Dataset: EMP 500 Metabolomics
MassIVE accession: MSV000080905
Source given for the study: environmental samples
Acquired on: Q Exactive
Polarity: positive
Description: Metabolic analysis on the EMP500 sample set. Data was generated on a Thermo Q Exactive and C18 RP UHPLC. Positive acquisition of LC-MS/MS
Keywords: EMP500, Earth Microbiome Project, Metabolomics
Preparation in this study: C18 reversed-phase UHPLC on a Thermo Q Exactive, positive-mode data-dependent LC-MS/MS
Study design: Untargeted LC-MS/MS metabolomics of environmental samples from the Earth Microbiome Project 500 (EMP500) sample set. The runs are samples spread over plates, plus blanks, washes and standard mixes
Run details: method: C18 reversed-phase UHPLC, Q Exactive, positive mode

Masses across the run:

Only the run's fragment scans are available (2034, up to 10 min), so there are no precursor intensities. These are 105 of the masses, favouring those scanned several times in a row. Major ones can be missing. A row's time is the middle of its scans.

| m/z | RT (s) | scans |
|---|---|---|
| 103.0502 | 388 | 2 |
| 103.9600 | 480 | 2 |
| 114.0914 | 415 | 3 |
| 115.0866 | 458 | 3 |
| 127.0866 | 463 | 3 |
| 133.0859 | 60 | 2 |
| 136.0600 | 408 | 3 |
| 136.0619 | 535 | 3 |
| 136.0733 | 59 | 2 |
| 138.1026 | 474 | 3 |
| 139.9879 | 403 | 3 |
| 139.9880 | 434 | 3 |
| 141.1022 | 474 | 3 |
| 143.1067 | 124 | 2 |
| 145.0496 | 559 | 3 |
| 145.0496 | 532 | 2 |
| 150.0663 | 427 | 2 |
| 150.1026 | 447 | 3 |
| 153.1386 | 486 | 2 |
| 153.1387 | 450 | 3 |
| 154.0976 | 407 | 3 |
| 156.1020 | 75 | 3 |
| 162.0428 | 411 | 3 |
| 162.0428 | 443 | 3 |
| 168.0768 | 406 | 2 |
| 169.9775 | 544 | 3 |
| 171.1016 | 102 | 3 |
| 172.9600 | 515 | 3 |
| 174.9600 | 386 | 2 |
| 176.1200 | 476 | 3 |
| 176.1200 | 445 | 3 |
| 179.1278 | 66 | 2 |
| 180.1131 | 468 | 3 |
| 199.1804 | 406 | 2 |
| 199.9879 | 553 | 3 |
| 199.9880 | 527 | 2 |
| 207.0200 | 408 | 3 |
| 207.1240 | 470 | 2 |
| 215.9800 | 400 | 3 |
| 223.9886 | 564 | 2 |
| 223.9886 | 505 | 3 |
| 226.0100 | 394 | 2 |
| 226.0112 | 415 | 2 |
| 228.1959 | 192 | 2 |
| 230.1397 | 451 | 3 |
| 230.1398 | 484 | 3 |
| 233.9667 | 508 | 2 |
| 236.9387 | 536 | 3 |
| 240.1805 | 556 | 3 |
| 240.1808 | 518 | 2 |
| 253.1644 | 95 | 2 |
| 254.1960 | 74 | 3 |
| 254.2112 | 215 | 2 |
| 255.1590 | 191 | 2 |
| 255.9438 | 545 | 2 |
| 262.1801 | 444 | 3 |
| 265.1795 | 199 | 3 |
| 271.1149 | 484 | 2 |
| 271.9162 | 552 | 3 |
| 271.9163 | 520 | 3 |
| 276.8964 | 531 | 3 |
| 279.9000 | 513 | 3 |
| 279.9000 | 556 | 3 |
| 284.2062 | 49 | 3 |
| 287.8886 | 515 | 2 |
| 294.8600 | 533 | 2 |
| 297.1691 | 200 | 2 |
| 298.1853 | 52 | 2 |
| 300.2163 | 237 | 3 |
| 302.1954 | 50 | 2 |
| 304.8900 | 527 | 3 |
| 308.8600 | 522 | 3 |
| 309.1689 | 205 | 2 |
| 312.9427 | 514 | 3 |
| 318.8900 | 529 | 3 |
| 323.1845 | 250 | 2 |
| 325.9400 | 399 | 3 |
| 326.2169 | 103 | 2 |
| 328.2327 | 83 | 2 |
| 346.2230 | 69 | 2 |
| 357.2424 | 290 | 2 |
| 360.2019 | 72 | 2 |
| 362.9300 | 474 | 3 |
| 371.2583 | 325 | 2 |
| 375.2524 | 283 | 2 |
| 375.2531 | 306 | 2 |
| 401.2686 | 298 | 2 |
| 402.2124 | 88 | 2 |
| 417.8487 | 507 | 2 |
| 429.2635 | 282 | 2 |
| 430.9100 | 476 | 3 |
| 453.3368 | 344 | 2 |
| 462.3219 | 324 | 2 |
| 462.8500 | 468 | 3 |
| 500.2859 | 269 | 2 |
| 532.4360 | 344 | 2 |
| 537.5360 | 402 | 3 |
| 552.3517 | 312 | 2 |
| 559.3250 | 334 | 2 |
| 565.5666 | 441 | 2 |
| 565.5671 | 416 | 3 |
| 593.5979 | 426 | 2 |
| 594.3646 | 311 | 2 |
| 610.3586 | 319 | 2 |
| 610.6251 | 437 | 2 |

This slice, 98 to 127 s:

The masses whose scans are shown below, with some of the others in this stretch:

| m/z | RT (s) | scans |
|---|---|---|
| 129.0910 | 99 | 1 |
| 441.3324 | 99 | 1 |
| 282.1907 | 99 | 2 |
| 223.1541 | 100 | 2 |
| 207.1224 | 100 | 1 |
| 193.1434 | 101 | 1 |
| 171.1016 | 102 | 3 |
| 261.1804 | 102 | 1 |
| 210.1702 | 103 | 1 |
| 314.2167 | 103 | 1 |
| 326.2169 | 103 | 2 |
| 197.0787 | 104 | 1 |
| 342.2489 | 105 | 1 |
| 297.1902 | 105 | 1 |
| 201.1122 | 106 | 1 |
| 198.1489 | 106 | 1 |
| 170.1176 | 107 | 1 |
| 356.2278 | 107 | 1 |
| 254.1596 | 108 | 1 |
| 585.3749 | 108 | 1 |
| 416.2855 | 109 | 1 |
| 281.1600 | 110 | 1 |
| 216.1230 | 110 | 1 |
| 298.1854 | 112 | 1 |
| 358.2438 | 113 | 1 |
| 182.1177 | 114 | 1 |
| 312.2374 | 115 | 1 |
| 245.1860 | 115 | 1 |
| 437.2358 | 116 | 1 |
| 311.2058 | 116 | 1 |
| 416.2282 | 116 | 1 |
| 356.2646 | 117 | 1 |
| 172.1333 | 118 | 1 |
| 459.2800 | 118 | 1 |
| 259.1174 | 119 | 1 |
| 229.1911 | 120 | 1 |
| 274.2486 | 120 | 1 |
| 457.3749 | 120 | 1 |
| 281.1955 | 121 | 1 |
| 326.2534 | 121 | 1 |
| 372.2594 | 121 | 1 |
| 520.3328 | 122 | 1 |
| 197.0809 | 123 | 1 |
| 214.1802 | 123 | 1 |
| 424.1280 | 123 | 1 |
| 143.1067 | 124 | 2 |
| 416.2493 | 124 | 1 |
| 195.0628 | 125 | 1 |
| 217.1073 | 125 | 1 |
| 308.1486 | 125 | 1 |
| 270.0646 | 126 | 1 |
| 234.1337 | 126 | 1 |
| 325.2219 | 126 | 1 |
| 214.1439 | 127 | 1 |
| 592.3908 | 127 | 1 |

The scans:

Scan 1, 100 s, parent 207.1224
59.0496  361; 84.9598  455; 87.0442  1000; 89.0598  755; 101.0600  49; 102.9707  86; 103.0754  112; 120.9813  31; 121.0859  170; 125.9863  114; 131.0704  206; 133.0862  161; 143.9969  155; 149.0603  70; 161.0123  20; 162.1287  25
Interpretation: Likely formula C9H18O5 ([M+H]+, ion C9H19O5+).
Peak assignments:
m/z 59.0496 C3H7O+
m/z 87.0442 C4H7O2+
m/z 89.0598 C4H9O2+
m/z 101.0600 C5H9O2+
m/z 103.0754 C5H11O2+
m/z 121.0859 C5H13O3+ (loss of C4H6O2)
m/z 131.0704 C6H11O3+ (loss of C3H8O2)
m/z 133.0862 C6H13O3+ (loss of C3H6O2)

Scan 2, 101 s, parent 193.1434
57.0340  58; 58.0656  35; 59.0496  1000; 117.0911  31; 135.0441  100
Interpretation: Likely formula C9H20O4 ([M+H]+, ion C9H21O4+). Class: Organooxygen compounds.
Structure candidates for C9H20O4 [M+H]+, most likely first:
2-[2-(2-hydroxypropoxy)propoxy]propan-1-ol, CC(O)COC(C)COC(C)CO: 34%
3-[3-(3-hydroxypropoxy)propoxy]propan-1-ol, OCCCOCCCOCCCO: 28%
1-[2-(2-hydroxypropoxy)propoxy]propan-2-ol, CC(O)COCC(C)OCC(C)O: 5%
not listed: 33%
Peak assignments:
m/z 57.0340 C3H5O+
m/z 59.0496 C3H7O+

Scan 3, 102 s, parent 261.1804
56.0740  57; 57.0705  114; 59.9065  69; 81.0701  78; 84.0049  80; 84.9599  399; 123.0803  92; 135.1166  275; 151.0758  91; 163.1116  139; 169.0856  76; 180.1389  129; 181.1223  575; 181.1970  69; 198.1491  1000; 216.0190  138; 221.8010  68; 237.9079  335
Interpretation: Best ion formula, uncertain: C12H25N2O4+. Another ion of the same compound would help confirm this.
Peak assignments:
m/z 57.0705 C4H9+
m/z 81.0701 C6H9+
m/z 123.0803 C8H11O+
m/z 135.1166 C10H15+
m/z 151.0758 C9H11O2+
m/z 163.1116 C11H15O+
m/z 169.0856 C9H13O3+
m/z 180.1389 C11H18NO+
m/z 181.1223 C11H17O2+
m/z 198.1491 C11H20NO2+ (loss of CH5NO2)

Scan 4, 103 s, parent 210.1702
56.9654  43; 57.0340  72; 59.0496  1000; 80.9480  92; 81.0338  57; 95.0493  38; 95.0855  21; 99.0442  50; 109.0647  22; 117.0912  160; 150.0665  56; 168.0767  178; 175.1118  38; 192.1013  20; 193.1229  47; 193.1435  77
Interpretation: Elutes with scan 2, and together they fit one molecule, C9H20O4, as [M+H]+ there and [M+NH4]+ here. The ion is then C9H24NO4+.
Structure candidates for C9H20O4 [M+NH4]+, most likely first:
2-[2-(2-hydroxypropoxy)propoxy]propan-1-ol, CC(O)COC(C)COC(C)CO: 20%
not listed: 80%
Peak assignments:
m/z 57.0340 C3H5O+
m/z 59.0496 C3H7O+
m/z 81.0338 C5H5O+
m/z 99.0442 C5H7O2+
m/z 117.0912 C6H13O2+
m/z 193.1435 C9H21O4+ (loss of NH3)

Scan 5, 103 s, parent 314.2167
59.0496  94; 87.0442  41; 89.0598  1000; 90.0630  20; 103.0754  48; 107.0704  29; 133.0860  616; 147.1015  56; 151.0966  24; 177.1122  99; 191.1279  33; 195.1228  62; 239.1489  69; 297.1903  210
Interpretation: Likely formula C13H28O7 ([M+NH4]+, ion C13H32NO7+). Class: Organooxygen compounds.
Peak assignments:
m/z 59.0496 C3H7O+
m/z 87.0442 C4H7O2+
m/z 89.0598 C4H9O2+
m/z 103.0754 C5H11O2+
m/z 133.0860 C6H13O3+
m/z 147.1015 C7H15O3+
m/z 195.1228 C8H19O5+
m/z 239.1489 C10H23O6+ (loss of C3H9NO)
m/z 297.1903 C13H29O7+ (loss of NH3)

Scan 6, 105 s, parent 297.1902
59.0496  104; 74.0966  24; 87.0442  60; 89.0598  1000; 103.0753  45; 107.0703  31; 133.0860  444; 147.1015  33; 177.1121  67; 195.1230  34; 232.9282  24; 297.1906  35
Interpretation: Comes out with scan 5, and together they fit one molecule, C13H28O7, as [M+NH4]+ there and [M+H]+ here. So this ion is probably C13H29O7+.
Peak assignments:
m/z 59.0496 C3H7O+
m/z 87.0442 C4H7O2+
m/z 89.0598 C4H9O2+
m/z 103.0753 C5H11O2+
m/z 107.0703 C4H11O3+
m/z 133.0860 C6H13O3+
m/z 147.1015 C7H15O3+
m/z 177.1121 C8H17O4+
m/z 195.1230 C8H19O5+
m/z 297.1906 C13H29O7+ (precursor)

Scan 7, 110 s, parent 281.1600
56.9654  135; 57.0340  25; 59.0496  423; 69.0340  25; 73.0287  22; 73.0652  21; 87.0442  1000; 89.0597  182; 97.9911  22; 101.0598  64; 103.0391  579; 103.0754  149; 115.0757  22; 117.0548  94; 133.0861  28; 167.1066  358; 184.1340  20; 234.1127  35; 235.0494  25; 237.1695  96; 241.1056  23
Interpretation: Likely formula C12H24O7 ([M+H]+, ion C12H25O7+). Class: Carboxylic acids and derivatives.
Structure candidates for C12H24O7 [M+H]+, most likely first:
COCCOCCOCCOCCOCC(=O)OC: 21%
COCCOCCOCCOCC(=O)OCCOC (in silico): 6%
not listed: 73%
Peak assignments:
m/z 59.0496 C3H7O+
m/z 87.0442 C4H7O2+
m/z 89.0597 C4H9O2+
m/z 101.0598 C5H9O2+
m/z 103.0391 C4H7O3+
m/z 103.0754 C5H11O2+
m/z 117.0548 C5H9O3+
m/z 167.1066 C10H15O2+
m/z 237.1695 C11H25O5+ (loss of CO2)

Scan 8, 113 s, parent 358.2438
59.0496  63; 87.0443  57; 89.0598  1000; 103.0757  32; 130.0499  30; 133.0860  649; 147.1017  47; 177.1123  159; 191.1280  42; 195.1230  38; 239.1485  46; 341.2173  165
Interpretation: Likely formula C15H32O8 ([M+NH4]+, ion C15H36NO8+). Class: Organooxygen compounds.
Peak assignments:
m/z 59.0496 C3H7O+
m/z 87.0443 C4H7O2+
m/z 89.0598 C4H9O2+
m/z 133.0860 C6H13O3+
m/z 147.1017 C7H15O3+
m/z 177.1123 C8H17O4+
m/z 191.1280 C9H19O4+
m/z 239.1485 C10H23O6+
m/z 341.2173 C15H33O8+ (loss of NH3)

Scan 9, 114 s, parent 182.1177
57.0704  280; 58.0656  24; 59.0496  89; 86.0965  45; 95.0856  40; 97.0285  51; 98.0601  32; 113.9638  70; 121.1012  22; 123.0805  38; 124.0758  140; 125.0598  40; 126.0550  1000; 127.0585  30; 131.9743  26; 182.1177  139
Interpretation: Composition C10H16NO2+; not identified further.
Peak assignments:
m/z 57.0704 C4H9+
m/z 59.0496 C3H7O+
m/z 86.0965 C5H12N+ (loss of C5H4O2)
m/z 97.0285 C5H5O2+ (loss of C5H11N)
m/z 124.0758 C7H10NO+ (loss of C3H6O)
m/z 126.0550 C6H8NO2+ (loss of C4H8)
m/z 182.1177 C10H16NO2+ (precursor)

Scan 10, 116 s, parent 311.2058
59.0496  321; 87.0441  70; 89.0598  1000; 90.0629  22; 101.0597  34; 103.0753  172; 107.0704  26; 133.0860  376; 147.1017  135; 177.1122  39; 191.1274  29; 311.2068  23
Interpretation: Likely formula C14H30O7 ([M+H]+, ion C14H31O7+). Class: Organooxygen compounds.
Structure candidates for C14H30O7 [M+H]+, most likely first:
CC(O)COC(C)COCCOCCOCCOCCO (in silico): 8%
CC(CO)OCC(C)OCCOCCOCCOCCO (in silico): 7%
CC(O)COCCOCCOCCOCCOCC(C)O (in silico): 3%
not listed: 82%
Peak assignments:
m/z 59.0496 C3H7O+
m/z 87.0441 C4H7O2+
m/z 89.0598 C4H9O2+
m/z 103.0753 C5H11O2+
m/z 133.0860 C6H13O3+
m/z 147.1017 C7H15O3+
m/z 311.2068 C14H31O7+ (precursor)

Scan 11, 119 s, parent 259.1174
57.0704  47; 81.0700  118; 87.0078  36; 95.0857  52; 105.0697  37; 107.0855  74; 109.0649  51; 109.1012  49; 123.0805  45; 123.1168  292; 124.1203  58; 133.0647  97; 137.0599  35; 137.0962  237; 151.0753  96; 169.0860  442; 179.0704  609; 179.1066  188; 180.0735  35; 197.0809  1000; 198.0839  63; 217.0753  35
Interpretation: Composition C12H19O6+; not identified further. Another ion of the same compound would help confirm this.
Peak assignments:
m/z 57.0704 C4H9+
m/z 81.0700 C6H9+
m/z 95.0857 C7H11+
m/z 107.0855 C8H11+
m/z 109.0649 C7H9O+
m/z 109.1012 C8H13+
m/z 123.0805 C8H11O+
m/z 123.1168 C9H15+
m/z 133.0647 C9H9O+
m/z 137.0962 C9H13O+
m/z 151.0753 C9H11O2+
m/z 169.0860 C9H13O3+ (loss of C3H6O3)
m/z 179.0704 C10H11O3+
m/z 179.1066 C11H15O2+ (loss of CH4O4)
m/z 197.0809 C10H13O4+ (loss of C2H6O2)

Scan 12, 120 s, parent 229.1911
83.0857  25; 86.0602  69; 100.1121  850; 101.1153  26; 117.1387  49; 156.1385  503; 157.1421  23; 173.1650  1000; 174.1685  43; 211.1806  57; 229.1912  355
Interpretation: Composition C12H25N2O2+; not identified further. Class: Carboxylic acids and derivatives.
Peak assignments:
m/z 86.0602 C4H8NO+
m/z 100.1121 C6H14N+
m/z 117.1387 C6H17N2+
m/z 156.1385 C9H18NO+ (loss of C3H7NO)
m/z 173.1650 C9H21N2O+ (loss of C3H4O)
m/z 211.1806 C12H23N2O+ (loss of H2O)
m/z 229.1912 C12H25N2O2+ (precursor)

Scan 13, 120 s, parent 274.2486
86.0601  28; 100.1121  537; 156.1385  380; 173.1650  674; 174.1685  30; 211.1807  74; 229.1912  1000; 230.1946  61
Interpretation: Likely formula C14H28N2O2 ([M+NH4]+, ion C14H32N3O2+).
Peak assignments:
m/z 100.1121 C6H14N+
m/z 156.1385 C9H18NO+
m/z 173.1650 C9H21N2O+
m/z 211.1807 C12H23N2O+
m/z 229.1912 C12H25N2O2+ (loss of C2H7N)

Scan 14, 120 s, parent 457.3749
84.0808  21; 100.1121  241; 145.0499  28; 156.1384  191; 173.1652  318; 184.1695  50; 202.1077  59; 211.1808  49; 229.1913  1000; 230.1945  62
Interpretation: [2M+H]+ of C12H24N2O2; best candidate, uncertain: N-[6-(propanoylamino)hexyl]propanamide, CCC(=O)NCCCCCCNC(=O)CC. Class: Carboxylic acids and derivatives. Another ion of the same compound would help confirm this.
Peak assignments:
m/z 100.1121 C6H14N+
m/z 156.1384 C9H18NO+
m/z 173.1652 C9H21N2O+
m/z 184.1695 C11H22NO+
m/z 202.1077 C9H16NO4+
m/z 211.1808 C12H23N2O+
m/z 229.1913 C12H25N2O2+

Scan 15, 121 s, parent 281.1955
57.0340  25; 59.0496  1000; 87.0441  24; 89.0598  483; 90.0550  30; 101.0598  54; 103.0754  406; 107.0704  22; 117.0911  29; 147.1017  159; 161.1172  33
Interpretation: Level 3: related to the [M+H]+ ion of 2,5,8,11,14-Pentaoxahexadecan-16-ol, COCCOCCOCCOCCOCCO, with +C2H4 (+28.0313 Da). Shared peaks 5, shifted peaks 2. Formula C13H28O6, [M+H]+. Treat the relationship as a lead only.
Peak assignments:
m/z 59.0496 C3H7O+
m/z 87.0441 C4H7O2+
m/z 89.0598 C4H9O2+
m/z 103.0754 C5H11O2+
m/z 117.0911 C6H13O2+
m/z 147.1017 C7H15O3+
m/z 161.1172 C8H17O3+

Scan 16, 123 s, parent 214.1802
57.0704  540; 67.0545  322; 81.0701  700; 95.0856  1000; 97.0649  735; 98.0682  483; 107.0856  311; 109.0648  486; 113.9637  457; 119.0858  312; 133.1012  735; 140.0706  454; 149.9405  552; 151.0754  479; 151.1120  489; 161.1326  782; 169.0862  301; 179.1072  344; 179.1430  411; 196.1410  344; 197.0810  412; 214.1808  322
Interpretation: Composition C12H24NO2+; not identified further.
Peak assignments:
m/z 57.0704 C4H9+
m/z 67.0545 C5H7+
m/z 81.0701 C6H9+
m/z 95.0856 C7H11+
m/z 97.0649 C6H9O+
m/z 107.0856 C8H11+
m/z 109.0648 C7H9O+
m/z 119.0858 C9H11+
m/z 133.1012 C10H13+
m/z 151.1120 C10H15O+
m/z 161.1326 C12H17+ (loss of 2 H2O + NH3)
m/z 179.1430 C12H19O+ (loss of H2O + NH3)
m/z 214.1808 C12H24NO2+ (precursor)

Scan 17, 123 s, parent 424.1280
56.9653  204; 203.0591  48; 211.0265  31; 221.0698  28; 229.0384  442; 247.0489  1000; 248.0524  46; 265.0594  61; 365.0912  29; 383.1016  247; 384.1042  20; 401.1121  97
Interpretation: Likely metal adduct ion.

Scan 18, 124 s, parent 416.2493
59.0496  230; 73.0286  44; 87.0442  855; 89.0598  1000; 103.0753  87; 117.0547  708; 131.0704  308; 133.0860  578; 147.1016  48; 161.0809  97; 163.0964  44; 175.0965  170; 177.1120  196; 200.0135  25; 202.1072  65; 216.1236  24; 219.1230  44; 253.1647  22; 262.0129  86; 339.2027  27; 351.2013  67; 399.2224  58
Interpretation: Likely formula C17H34O10 ([M+NH4]+, ion C17H38NO10+).
Structure candidates for C17H34O10 [M+NH4]+, most likely first:
COC(=O)COCCOCCOCCOCCOCCOCCOCCO: 21%
O=COCCOCCOCCOCCOCCOCCOCCOCCO (in silico): 10%
O=C(O)CCOCCOCCOCCOCCOCCOCCOCCO: 5%
not listed: 64%
Peak assignments:
m/z 59.0496 C3H7O+
m/z 73.0286 C3H5O2+
m/z 87.0442 C4H7O2+
m/z 89.0598 C4H9O2+
m/z 103.0753 C5H11O2+
m/z 117.0547 C5H9O3+
m/z 131.0704 C6H11O3+
m/z 133.0860 C6H13O3+
m/z 147.1016 C7H15O3+
m/z 161.0809 C7H13O4+
m/z 163.0964 C7H15O4+
m/z 175.0965 C8H15O4+
m/z 177.1120 C8H17O4+
m/z 202.1072 C9H16NO4+
m/z 219.1230 C10H19O5+
m/z 351.2013 C16H31O8+
m/z 399.2224 C17H35O10+ (loss of NH3)

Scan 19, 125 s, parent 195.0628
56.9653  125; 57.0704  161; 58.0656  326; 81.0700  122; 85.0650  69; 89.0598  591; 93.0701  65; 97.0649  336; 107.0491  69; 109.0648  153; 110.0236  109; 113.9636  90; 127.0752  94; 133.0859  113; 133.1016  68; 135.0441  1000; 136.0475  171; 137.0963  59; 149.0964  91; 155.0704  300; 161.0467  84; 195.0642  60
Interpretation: Best ion formula, uncertain: C8H12NaO4+.
Peak assignments:
m/z 57.0704 C4H9+
m/z 81.0700 C6H9+
m/z 85.0650 C5H9O+
m/z 89.0598 C4H9O2+
m/z 93.0701 C7H9+
m/z 97.0649 C6H9O+ (loss of C2H3NaO3)
m/z 107.0491 C7H7O+
m/z 109.0648 C7H9O+ (loss of CH3NaO3)
m/z 127.0752 C7H11O2+ (loss of CHNaO2)
m/z 135.0441 C8H7O2+
m/z 155.0704 C8H11O3+ (loss of HNaO)
m/z 195.0642 C8H12NaO4+ (precursor)

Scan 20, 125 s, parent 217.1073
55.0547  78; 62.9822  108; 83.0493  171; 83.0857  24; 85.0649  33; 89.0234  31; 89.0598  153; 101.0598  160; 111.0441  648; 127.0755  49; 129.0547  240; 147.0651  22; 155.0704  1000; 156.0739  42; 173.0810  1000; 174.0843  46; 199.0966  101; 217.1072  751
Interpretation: Composition C10H17O5+; not identified further.
Peak assignments:
m/z 55.0547 C4H7+
m/z 83.0493 C5H7O+
m/z 89.0598 C4H9O2+
m/z 101.0598 C5H9O2+
m/z 111.0441 C6H7O2+
m/z 127.0755 C7H11O2+ (loss of C3H6O3)
m/z 129.0547 C6H9O3+ (loss of C4H8O2)
m/z 155.0704 C8H11O3+ (loss of C2H6O2)
m/z 173.0810 C8H13O4+ (loss of C2H4O)
m/z 199.0966 C10H15O4+ (loss of H2O)
m/z 217.1072 C10H17O5+ (precursor)

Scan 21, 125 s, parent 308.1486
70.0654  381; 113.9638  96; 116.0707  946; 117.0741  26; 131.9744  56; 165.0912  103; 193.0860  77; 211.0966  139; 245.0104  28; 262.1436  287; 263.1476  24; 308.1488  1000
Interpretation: Likely formula C16H21NO5 ([M+H]+, ion C16H22NO5+). Class: Carboxylic acids and derivatives.
Peak assignments:
m/z 70.0654 C4H8N+
m/z 116.0707 C5H10NO2+
m/z 165.0912 C10H13O2+
m/z 193.0860 C11H13O3+
m/z 211.0966 C11H15O4+ (loss of C5H7NO)
m/z 262.1436 C15H20NO3+ (loss of CH2O2)
m/z 308.1488 C16H22NO5+ (precursor)

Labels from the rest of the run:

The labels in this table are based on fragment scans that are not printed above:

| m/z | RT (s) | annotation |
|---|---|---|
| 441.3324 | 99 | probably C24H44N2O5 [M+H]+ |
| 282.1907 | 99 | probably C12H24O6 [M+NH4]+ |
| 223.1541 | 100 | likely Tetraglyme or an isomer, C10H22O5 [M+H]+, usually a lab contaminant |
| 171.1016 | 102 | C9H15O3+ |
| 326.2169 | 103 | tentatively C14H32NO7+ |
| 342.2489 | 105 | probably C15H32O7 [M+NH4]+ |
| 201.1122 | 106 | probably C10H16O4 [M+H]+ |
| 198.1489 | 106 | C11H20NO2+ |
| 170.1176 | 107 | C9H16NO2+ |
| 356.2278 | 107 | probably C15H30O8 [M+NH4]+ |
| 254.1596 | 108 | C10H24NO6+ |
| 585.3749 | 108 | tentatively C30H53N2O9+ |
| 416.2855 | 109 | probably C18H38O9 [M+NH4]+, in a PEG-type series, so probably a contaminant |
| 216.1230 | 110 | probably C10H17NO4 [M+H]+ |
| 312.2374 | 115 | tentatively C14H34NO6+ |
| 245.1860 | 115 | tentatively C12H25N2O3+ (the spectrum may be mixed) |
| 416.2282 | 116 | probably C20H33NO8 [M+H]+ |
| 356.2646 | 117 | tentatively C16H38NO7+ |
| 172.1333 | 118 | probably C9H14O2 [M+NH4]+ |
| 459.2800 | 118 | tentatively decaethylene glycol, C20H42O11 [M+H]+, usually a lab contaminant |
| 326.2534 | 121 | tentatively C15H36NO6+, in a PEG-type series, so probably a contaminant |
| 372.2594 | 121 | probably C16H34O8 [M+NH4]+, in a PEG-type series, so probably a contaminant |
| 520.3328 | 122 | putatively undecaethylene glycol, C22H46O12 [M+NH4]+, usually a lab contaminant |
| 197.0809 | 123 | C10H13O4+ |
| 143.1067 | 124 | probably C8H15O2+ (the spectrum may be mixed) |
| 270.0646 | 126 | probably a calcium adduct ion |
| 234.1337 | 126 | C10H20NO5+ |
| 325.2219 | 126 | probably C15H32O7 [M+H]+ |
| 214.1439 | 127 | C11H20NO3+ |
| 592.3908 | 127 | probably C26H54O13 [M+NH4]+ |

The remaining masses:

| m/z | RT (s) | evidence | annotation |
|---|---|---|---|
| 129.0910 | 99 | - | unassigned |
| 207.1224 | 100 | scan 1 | probably C9H18O5 [M+H]+ |
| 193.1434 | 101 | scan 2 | probably C9H20O4 [M+H]+ |
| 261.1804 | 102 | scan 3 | tentatively C12H25N2O4+ |
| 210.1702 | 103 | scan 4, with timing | probably [M+NH4]+ of the molecule that gives 193.1434 (C9H20O4) |
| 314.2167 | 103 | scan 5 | probably C13H28O7 [M+NH4]+ |
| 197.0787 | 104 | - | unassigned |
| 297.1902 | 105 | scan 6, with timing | probably [M+H]+ of the molecule that gives 314.2167 (C13H28O7) |
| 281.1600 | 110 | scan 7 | probably C12H24O7 [M+H]+ |
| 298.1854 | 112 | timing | probably [M+NH4]+ of the molecule that gives 281.1600 (C12H24O7) |
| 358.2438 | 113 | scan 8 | probably C15H32O8 [M+NH4]+ |
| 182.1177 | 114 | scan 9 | C10H16NO2+ |
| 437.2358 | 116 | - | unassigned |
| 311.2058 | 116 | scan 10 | probably C14H30O7 [M+H]+ |
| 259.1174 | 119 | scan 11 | probably C12H19O6+ |
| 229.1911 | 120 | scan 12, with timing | probably [M+H]+ of the molecule that gives 457.3749 (tentatively N-[6-(propanoylamino)hexyl]propanamide) |
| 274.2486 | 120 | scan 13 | probably C14H28N2O2 [M+NH4]+ |
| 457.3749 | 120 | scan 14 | tentatively N-[6-(propanoylamino)hexyl]propanamide, C12H24N2O2 [2M+H]+ |
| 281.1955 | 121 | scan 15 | probably C13H28O6 [M+H]+ |
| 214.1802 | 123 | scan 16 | C12H24NO2+ |
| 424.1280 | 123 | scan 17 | probably a metal adduct ion |
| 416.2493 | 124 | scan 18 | probably C17H34O10 [M+NH4]+ |
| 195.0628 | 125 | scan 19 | tentatively C8H12NaO4+ |
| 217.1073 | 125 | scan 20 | C10H17O5+ |
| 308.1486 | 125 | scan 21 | probably C16H21NO5 [M+H]+ |

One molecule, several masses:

- At 101 s, 2 masses probably come from one molecule, C9H20O4: 193.1434 [M+H]+ and 210.1702 [M+NH4]+.
- At 103 s, 2 masses probably come from one molecule, C13H28O7: 314.2167 [M+NH4]+ and 297.1902 [M+H]+.
- At 110 s, 2 masses probably come from one molecule, C12H24O7: 281.1600 [M+H]+ and 298.1854 [M+NH4]+.
- At 120 s, 2 masses probably come from one molecule, tentatively N-[6-(propanoylamino)hexyl]propanamide (C12H24N2O2): 457.3749 [2M+H]+ and 229.1911 [M+H]+.